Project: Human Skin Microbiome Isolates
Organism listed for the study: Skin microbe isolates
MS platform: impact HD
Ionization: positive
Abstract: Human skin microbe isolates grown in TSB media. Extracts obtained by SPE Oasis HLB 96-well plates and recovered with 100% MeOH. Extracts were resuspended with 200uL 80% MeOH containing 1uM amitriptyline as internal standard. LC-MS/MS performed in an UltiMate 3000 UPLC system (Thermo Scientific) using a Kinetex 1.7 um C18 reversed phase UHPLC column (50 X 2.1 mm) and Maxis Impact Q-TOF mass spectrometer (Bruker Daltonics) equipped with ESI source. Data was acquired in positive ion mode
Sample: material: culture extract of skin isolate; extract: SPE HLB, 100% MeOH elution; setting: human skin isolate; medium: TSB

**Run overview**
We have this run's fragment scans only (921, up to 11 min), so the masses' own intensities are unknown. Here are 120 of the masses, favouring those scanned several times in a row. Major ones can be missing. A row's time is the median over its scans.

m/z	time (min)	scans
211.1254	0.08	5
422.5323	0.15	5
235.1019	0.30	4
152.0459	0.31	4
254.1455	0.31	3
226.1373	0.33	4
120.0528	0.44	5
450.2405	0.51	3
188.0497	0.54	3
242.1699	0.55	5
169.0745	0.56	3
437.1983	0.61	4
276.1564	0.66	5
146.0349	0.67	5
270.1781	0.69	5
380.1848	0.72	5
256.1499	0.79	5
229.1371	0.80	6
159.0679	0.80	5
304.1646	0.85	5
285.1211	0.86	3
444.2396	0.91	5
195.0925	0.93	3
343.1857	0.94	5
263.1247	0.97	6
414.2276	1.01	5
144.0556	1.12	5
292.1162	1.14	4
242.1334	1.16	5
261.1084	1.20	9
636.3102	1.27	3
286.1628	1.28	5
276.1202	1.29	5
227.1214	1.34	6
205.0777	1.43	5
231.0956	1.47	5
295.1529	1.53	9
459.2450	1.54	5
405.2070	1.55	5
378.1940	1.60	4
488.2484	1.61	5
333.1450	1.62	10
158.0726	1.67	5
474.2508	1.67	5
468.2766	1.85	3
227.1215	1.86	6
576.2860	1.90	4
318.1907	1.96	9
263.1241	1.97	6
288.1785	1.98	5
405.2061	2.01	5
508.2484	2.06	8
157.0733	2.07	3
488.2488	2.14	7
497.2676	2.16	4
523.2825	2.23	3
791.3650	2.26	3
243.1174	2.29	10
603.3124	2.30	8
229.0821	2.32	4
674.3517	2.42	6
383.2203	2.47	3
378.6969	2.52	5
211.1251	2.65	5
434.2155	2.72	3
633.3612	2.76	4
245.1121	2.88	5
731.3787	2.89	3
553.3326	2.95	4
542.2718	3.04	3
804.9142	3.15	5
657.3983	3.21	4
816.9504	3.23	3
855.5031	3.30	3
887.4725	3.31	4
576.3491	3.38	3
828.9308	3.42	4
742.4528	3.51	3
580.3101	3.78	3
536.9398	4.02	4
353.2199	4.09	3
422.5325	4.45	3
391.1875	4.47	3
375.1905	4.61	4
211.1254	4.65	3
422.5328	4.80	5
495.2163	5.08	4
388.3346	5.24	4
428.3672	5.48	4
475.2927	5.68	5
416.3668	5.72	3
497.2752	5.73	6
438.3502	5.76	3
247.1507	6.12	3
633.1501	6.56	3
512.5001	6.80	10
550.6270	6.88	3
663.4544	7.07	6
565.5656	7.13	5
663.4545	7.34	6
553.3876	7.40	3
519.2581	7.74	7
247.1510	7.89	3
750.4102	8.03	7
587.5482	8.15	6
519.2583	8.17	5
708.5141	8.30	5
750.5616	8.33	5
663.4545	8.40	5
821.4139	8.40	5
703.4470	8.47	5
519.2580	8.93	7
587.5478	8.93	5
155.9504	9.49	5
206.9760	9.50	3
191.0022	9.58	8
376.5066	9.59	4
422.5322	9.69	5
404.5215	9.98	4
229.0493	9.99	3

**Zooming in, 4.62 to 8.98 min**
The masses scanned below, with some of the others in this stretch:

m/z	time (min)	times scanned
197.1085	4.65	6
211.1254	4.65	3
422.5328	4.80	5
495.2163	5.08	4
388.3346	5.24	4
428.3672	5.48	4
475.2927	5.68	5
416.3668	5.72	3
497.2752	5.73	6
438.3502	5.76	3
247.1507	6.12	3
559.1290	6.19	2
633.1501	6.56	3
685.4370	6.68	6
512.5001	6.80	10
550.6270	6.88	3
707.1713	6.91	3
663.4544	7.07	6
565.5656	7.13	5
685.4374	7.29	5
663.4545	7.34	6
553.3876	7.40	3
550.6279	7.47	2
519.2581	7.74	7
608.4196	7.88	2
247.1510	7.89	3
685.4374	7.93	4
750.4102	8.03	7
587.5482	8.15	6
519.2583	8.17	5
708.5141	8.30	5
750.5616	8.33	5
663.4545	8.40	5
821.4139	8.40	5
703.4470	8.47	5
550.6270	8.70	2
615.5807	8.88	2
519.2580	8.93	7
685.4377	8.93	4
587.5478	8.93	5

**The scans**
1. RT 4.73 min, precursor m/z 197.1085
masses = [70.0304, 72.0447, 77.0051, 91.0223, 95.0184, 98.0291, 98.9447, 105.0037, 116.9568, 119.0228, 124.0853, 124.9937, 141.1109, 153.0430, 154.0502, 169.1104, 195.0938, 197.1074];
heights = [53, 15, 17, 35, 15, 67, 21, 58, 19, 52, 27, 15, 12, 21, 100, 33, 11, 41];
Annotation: Not annotated.

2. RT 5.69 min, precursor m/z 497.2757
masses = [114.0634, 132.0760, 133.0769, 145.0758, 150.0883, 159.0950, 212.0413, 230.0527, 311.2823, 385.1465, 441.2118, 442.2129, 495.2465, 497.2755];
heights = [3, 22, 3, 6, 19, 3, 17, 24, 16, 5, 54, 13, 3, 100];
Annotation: Tentative composition C26H34N8NaO+. This scan alone may not settle the call.
Annotated peaks:
145.0758: C9H9N2+
150.0883: C7H13NNaO+
212.0413: C7H5N6NaO+•
441.2118: C22H26N8NaO+ (C4H8 lost)
497.2755: precursor

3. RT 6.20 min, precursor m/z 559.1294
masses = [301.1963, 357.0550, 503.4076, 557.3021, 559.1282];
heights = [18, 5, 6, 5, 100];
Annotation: Tentative composition C26H25ClN6NaO3S+. This scan alone may not settle the call.

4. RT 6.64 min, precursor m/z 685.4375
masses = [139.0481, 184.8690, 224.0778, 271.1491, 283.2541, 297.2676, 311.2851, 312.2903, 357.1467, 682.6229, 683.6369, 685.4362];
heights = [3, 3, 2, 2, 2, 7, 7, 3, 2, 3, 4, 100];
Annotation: Tentative composition C42H63NaO4P+. This scan alone may not settle the call.

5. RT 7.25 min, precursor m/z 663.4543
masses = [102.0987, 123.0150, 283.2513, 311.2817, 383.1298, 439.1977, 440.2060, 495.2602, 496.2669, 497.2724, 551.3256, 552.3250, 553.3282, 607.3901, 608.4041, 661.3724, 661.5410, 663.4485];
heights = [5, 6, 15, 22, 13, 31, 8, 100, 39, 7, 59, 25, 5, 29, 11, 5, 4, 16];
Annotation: Ion formula C42H64O4P+; adduct and structure open. This scan alone may not settle the call. Some main peaks are unassigned, so the spectrum may be mixed.

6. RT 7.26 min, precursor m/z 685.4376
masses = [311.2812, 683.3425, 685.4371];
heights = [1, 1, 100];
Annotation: Tentative composition C37H67O7P2+. This scan alone may not settle the call.

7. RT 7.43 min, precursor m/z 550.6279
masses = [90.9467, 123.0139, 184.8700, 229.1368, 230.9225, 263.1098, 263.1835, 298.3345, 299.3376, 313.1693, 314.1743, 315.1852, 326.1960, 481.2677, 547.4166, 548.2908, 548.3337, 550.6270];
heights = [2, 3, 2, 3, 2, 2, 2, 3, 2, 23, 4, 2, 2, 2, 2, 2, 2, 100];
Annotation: Reads as inorganic or metal-containing ion. This scan alone may not settle the call.

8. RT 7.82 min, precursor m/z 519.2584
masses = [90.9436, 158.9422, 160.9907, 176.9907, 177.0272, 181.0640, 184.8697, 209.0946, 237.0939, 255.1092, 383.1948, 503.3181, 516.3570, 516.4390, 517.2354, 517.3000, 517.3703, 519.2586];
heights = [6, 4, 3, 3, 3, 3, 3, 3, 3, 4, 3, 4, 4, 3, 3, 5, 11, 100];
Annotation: Tentative composition C27H34F3N4O3+. This scan alone may not settle the call.

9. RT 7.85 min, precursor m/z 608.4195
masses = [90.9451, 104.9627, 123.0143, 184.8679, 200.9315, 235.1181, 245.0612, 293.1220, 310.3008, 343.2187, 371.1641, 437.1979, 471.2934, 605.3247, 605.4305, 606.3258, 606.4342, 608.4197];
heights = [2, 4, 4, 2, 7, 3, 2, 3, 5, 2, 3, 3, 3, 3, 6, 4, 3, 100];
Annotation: Tentative composition C31H64NO6P2+. This scan alone may not settle the call.

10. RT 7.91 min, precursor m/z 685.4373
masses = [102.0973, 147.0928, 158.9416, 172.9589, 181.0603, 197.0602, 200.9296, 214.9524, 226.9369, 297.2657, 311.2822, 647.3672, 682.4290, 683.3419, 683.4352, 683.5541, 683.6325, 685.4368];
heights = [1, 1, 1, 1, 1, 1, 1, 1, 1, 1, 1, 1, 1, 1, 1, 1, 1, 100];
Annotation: Ion formula C42H63NaO4P+; adduct and structure open. This ion alone may not settle the call.

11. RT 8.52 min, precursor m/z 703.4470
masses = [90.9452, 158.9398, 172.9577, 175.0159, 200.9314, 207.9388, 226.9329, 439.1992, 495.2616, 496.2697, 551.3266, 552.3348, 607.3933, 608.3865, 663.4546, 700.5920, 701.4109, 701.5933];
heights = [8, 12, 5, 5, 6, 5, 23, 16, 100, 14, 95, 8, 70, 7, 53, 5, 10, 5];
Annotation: Tentative composition C42H65NaO5P+.

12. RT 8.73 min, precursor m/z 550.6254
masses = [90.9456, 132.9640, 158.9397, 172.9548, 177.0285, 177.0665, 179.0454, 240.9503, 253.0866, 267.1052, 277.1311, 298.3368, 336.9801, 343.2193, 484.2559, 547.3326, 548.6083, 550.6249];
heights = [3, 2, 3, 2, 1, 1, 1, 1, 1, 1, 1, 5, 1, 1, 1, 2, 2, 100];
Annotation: Reads as inorganic or metal-containing ion. This scan alone may not settle the call.

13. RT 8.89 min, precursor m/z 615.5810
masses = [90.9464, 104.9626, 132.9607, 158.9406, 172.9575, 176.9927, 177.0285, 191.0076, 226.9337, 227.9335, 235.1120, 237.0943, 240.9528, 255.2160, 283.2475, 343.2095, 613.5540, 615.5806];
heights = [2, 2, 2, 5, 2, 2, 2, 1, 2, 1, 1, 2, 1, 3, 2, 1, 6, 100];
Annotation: Reads as inorganic or metal-containing ion.

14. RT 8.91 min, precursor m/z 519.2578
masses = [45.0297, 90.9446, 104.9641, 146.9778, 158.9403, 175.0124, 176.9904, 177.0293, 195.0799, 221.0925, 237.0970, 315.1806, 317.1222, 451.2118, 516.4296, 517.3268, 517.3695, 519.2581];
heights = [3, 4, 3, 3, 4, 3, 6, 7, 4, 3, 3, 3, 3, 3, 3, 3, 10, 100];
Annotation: Tentative composition C27H34F3N4O3+. This scan alone may not settle the call.

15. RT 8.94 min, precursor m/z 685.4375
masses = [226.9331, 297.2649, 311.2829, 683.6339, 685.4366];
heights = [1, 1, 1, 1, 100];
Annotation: Tentative composition C42H63NaO4P+. This ion alone may not settle the call.

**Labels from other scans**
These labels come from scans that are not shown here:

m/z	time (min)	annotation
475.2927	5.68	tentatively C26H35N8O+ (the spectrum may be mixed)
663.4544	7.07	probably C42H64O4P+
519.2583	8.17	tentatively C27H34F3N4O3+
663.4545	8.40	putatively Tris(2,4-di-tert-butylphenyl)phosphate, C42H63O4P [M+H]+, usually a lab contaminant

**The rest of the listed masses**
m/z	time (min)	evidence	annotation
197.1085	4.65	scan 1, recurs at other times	not assigned (perhaps background, or a peak's tail)
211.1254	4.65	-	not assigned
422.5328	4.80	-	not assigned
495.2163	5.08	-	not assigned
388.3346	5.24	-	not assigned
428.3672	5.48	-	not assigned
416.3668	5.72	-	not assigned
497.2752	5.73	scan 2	tentatively C26H34N8NaO+
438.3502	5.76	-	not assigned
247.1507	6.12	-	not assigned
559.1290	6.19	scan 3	tentatively C26H25ClN6NaO3S+
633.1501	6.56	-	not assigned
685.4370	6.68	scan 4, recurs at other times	tentatively C42H63NaO4P+ (perhaps background, or a peak's tail)
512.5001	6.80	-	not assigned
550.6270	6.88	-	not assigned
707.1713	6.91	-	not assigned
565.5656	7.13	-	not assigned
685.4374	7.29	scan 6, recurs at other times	tentatively C37H67O7P2+ (perhaps background, or a peak's tail)
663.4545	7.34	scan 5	probably C42H64O4P+ (the spectrum may be mixed)
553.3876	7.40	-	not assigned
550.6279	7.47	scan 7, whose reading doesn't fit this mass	not assigned
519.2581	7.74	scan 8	tentatively C27H34F3N4O3+
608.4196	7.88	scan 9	tentatively C31H64NO6P2+
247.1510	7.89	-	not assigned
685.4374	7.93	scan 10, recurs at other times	probably C42H63NaO4P+ (perhaps background, or a peak's tail)
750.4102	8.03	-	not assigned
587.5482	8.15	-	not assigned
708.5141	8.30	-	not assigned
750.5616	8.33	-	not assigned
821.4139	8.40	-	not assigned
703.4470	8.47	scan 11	tentatively C42H65NaO5P+
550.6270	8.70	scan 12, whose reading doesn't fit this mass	not assigned
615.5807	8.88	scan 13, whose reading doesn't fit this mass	not assigned
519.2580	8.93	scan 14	tentatively C27H34F3N4O3+
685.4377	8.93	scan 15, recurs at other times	tentatively C42H63NaO4P+ (perhaps background, or a peak's tail)
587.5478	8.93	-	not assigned